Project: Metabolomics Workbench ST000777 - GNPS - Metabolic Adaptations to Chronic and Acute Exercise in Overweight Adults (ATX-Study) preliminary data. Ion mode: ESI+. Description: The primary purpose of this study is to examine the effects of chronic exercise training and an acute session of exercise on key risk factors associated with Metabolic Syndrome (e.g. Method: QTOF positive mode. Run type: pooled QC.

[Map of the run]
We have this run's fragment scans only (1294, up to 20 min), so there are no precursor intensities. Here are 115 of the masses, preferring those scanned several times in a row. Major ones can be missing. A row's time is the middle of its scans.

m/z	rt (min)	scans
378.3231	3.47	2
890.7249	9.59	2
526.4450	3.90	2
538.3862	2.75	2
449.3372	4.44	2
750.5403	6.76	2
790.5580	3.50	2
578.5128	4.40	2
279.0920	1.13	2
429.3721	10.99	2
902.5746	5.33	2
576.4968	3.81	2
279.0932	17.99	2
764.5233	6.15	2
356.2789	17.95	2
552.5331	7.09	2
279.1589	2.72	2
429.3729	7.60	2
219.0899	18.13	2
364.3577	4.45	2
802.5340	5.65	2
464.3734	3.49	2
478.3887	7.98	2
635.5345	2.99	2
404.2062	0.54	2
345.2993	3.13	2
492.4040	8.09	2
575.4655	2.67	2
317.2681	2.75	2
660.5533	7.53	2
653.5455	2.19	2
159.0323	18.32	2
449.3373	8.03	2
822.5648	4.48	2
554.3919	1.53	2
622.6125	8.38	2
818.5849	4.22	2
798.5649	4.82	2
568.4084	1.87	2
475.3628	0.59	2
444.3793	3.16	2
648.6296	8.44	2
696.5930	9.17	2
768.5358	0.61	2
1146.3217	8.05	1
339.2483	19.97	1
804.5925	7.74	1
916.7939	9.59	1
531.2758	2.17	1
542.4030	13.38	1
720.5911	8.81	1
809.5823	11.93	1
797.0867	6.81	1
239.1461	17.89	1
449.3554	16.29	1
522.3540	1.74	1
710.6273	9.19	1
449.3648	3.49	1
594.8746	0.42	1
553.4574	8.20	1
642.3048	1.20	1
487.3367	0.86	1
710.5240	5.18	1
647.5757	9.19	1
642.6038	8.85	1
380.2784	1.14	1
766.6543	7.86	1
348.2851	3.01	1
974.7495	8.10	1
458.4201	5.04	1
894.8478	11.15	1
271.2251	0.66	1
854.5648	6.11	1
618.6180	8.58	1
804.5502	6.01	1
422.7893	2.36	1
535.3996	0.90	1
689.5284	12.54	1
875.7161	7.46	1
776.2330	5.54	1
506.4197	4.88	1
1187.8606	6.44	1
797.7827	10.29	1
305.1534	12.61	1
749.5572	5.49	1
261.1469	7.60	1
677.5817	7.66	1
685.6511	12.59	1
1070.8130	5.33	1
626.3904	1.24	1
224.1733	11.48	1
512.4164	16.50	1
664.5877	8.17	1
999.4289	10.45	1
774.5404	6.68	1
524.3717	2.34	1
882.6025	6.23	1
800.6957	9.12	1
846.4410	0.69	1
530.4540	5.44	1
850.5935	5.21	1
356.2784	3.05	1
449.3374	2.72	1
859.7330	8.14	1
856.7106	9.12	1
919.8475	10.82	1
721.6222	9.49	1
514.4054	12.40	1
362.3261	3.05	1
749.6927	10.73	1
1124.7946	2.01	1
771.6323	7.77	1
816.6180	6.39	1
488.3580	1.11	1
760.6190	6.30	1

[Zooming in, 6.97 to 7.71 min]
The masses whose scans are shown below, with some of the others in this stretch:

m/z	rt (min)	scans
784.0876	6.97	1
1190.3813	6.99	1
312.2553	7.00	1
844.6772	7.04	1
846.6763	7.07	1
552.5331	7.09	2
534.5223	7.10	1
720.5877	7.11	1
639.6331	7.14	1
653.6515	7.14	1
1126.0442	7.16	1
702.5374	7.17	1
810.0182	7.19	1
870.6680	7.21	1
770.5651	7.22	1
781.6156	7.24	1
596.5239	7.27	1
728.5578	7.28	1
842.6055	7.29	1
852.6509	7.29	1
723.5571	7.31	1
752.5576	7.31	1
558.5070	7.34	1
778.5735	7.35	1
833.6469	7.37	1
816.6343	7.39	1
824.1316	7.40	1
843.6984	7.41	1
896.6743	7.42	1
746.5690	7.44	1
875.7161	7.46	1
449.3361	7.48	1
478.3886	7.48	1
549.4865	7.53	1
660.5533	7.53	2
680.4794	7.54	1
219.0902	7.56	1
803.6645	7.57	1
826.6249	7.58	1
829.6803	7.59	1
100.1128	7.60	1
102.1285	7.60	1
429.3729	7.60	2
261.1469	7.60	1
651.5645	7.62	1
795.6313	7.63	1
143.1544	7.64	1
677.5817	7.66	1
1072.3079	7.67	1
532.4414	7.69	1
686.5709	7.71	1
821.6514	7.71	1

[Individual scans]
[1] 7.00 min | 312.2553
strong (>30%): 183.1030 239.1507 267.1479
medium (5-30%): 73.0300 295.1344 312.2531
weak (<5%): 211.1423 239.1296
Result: The ion is C18H34NO3+.

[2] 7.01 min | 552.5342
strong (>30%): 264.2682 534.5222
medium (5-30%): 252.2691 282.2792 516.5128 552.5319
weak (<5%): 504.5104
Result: Level 3: Cer 18:1;O2/17:0 | C35H69NO3 | [M+H]+. Double-bond positions are not determined.
Assigned peaks:
252.2691 = C17H34N+
264.2682 = C18H34N+
282.2792 = C18H36NO+
516.5128 = C35H66NO+ loss of 2 H2O
534.5222 = C35H68NO2+ loss of H2O
552.5319 = C35H70NO3+ precursor

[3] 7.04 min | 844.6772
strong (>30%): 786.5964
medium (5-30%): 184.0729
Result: C48H95NO8P+; most likely C48H94NO8P as [M+H]+. No structure assigned. (p = 0.82). Likely class: Glycerophospholipids.
Assigned peaks:
184.0729 = C5H15NO4P+
786.5964 = C44H85NO8P+ loss of C4H10

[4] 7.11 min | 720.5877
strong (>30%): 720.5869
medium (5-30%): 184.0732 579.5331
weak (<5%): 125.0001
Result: Likely the lipid PC O-32:0 (C40H82NO7P, [M+H]+). (p = 0.85).
Assigned peaks:
184.0732 = C5H15NO4P+
579.5331 = C37H71O4+
720.5869 = C40H83NO7P+ precursor

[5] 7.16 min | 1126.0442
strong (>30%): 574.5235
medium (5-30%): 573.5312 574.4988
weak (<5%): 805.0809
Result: Comes out with scan 2, and the two masses fit one molecule, C35H69NO3, as [M+H]+ there and [2M+Na]+ here. The ion is then C70H138N2NaO6+.

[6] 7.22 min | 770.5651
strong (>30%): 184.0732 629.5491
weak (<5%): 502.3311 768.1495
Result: Tentative composition C43H81NO8P+. (p = 0.82).
Assigned peaks:
184.0732 = C5H15NO4P+
629.5491 = C41H73O4+

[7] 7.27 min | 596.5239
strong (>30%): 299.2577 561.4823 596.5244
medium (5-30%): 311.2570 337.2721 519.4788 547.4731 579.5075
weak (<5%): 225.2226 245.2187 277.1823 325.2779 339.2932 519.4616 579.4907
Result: The ion is C36H70NO5+.

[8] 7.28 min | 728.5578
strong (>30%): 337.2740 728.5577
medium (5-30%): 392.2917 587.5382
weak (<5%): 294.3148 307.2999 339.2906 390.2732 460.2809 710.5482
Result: A weak lead: PE O-36:3, C41H78NO7P, [M+H]+. (p = 0.52).
Assigned peaks:
294.3148 = C20H40N+
337.2740 = C21H37O3+
339.2906 = C21H39O3+
392.2917 = C20H43NO4P+
460.2809 = C23H43NO6P+
587.5382 = C39H71O3+
728.5577 = C41H79NO7P+ precursor

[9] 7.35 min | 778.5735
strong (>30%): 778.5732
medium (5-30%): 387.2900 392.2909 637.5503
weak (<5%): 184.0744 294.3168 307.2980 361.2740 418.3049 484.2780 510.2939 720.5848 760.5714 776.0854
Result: A weak lead: PE O-40:6, C45H80NO7P, [M+H]+. (p = 0.55).
Assigned peaks:
307.2980 = C21H39O+
361.2740 = C23H37O3+
387.2900 = C25H39O3+
392.2909 = C20H43NO4P+
778.5732 = C45H81NO7P+ precursor

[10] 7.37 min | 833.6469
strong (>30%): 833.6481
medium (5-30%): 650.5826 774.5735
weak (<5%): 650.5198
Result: Likely the lipid SM 42:3;O2 (C47H91N2O6P, [M+Na]+). (p = 0.78).
Assigned peaks:
774.5735 = C44H82NNaO6P+ loss of C3H9N
833.6481 = C47H91N2NaO6P+ precursor

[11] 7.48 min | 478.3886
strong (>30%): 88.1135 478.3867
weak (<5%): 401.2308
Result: Tentative composition C29H52NO4+. A better scan would help confirm this.

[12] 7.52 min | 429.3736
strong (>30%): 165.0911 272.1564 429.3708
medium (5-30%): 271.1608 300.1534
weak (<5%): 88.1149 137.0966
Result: Tentative composition C29H49O2+. A better scan would help confirm this. (p = 0.83).
Assigned peaks:
137.0966 = C9H13O+
165.0911 = C10H13O2+
429.3708 = C29H49O2+ precursor

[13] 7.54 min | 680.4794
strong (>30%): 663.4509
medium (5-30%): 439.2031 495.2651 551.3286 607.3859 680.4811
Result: Likely Tris(2,4-di-tert-butylphenyl)phosphate, CC(C)(C)c1ccc(OP(=O)(Oc2ccc(C(C)(C)C)cc2C(C)(C)C)Oc2ccc(C(C)(C)C)cc2C(C)(C)C)c(C(C)(C)C)c1 or a close isomer (C42H63O4P, [M+NH4]+). (p = 0.78). Likely class: Organic phosphoric acids and derivatives.
Possible structures for C42H63O4P [M+NH4]+ (probability):
Tris(2,4-di-tert-butylphenyl)phosphate, CC(C)(C)c1ccc(OP(=O)(Oc2ccc(C(C)(C)C)cc2C(C)(C)C)Oc2ccc(C(C)(C)C)cc2C(C)(C)C)c(C(C)(C)C)c1 0.44
tris(3,5-ditert-butylphenyl) phosphate, CC(C)(C)c1cc(OP(=O)(Oc2cc(C(C)(C)C)cc(C(C)(C)C)c2)Oc2cc(C(C)(C)C)cc(C(C)(C)C)c2)cc(C(C)(C)C)c1 0.04
none of these 0.52
Assigned peaks:
439.2031 = C26H32O4P+
495.2651 = C30H40O4P+
551.3286 = C34H48O4P+
663.4509 = C42H64O4P+ loss of NH3
680.4811 = C42H67NO4P+ precursor

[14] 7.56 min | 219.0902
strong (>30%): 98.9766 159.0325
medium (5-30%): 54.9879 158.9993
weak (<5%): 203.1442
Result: Likely metal adduct ion. (p = 0.71)

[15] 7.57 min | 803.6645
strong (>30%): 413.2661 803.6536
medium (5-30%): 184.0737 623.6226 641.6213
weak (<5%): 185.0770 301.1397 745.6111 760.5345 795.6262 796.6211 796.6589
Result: A weak lead: SM 40:1;O3, C45H91N2O7P, [M+H]+. (p = 0.62).
Assigned peaks:
184.0737 = C5H15NO4P+

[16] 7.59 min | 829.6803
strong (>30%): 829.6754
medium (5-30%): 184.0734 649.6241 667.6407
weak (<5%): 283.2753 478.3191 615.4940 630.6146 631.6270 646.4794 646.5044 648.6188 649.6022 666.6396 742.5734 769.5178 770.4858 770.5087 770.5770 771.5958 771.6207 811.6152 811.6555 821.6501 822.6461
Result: A weak lead: SM 42:2;O3, C47H93N2O7P, [M+H]+. (p = 0.60).
Assigned peaks:
184.0734 = C5H15NO4P+
646.4794 = C35H69NO7P+
649.6241 = C41H81N2O3+
666.6396 = C42H84NO4+
667.6407 = C46H83O2+
742.5734 = C42H81NO7P+ loss of C5H13N
829.6754 = C47H94N2O7P+ precursor

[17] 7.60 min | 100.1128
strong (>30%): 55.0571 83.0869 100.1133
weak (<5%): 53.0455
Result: The ion is C6H14N+.

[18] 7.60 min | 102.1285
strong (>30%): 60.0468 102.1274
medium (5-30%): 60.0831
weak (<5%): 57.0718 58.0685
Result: Tentative composition C6H16N+.

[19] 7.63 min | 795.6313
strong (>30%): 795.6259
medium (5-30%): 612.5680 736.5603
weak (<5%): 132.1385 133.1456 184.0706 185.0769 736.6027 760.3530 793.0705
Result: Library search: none. Formula: undetermined. Neutral losses: C3H9N to 736.5603. Low-mass fragments fit 132.1385 C7H18NO+.

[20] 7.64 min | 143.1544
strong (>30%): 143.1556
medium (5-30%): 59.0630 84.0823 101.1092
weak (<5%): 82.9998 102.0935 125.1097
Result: Tentative composition C8H19N2+. This ion alone may not settle the call.

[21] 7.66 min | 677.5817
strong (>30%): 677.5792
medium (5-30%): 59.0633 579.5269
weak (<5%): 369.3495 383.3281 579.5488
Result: The ion is C41H77N2O5+. This ion alone may not settle the call. (p = 0.94).
Assigned peaks:
383.3281 = C22H43N2O3+
579.5269 = C39H67N2O+
579.5488 = C36H71N2O3+ loss of C5H6O2
677.5792 = C41H77N2O5+ precursor

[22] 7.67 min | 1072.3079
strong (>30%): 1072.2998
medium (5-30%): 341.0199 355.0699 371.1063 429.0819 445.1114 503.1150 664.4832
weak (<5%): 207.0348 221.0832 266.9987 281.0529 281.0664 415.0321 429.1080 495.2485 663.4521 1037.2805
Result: Likely siloxane background ion. (p = 0.95)

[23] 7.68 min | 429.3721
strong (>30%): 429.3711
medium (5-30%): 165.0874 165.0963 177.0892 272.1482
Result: Tentative composition C29H49O2+. A better scan would help confirm this.

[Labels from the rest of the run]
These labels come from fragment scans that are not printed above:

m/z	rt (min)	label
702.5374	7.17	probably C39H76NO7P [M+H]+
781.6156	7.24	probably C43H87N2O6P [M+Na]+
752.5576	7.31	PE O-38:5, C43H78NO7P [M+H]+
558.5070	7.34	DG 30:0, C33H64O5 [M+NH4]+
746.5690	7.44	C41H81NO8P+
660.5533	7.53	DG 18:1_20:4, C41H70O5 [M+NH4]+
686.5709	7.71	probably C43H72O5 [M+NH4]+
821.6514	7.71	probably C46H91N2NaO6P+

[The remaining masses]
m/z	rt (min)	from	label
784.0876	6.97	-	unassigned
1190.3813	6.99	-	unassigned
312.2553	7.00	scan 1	probably C18H34NO3+
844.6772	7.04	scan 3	probably C48H94NO8P [M+H]+
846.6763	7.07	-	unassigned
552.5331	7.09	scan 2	Cer 18:1;O2/17:0, C35H69NO3 [M+H]+
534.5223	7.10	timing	probably [M+H-H2O]+ of the molecule that gives 552.5331 (Cer 18:1;O2/17:0)
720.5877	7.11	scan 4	likely PC O-32:0, C40H82NO7P [M+H]+
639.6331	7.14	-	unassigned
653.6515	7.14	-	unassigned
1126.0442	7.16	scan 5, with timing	probably [2M+Na]+ of the molecule that gives 552.5331 (Cer 18:1;O2/17:0)
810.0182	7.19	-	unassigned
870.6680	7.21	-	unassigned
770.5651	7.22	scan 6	tentatively C43H81NO8P+
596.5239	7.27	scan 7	probably C36H70NO5+
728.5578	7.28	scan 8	tentatively PE O-36:3, C41H78NO7P [M+H]+
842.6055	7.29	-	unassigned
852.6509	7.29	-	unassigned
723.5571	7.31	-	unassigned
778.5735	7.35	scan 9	tentatively PE O-40:6, C45H80NO7P [M+H]+
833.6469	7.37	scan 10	likely SM 42:3;O2, C47H91N2O6P [M+Na]+
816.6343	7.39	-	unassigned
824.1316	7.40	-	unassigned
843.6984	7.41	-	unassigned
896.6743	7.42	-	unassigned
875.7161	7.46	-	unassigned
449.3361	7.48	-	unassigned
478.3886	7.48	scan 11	tentatively C29H52NO4+
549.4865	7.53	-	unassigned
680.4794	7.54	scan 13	likely Tris(2,4-di-tert-butylphenyl)phosphate or an isomer, C42H63O4P [M+NH4]+, usually a lab contaminant
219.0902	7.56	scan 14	probably a metal adduct ion
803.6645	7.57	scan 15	tentatively SM 40:1;O3, C45H91N2O7P [M+H]+
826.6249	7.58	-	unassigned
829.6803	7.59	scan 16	tentatively SM 42:2;O3, C47H93N2O7P [M+H]+
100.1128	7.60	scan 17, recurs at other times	probably C6H14N+ (perhaps background, or a peak's tail)
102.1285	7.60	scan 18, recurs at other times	tentatively C6H16N+ (perhaps background, or a peak's tail)
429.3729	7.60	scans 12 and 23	tentatively C29H49O2+
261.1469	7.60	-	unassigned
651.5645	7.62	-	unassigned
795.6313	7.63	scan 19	unassigned
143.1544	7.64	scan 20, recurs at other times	tentatively C8H19N2+ (perhaps background, or a peak's tail)
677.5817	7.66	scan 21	probably C41H77N2O5+
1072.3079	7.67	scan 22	probably a siloxane background ion
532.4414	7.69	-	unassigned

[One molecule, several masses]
- At 7.09 min, 3 masses probably come from one molecule, Cer 18:1;O2/17:0 (C35H69NO3): 552.5331 [M+H]+, 534.5223 [M+H-H2O]+ and 1126.0442 [2M+Na]+.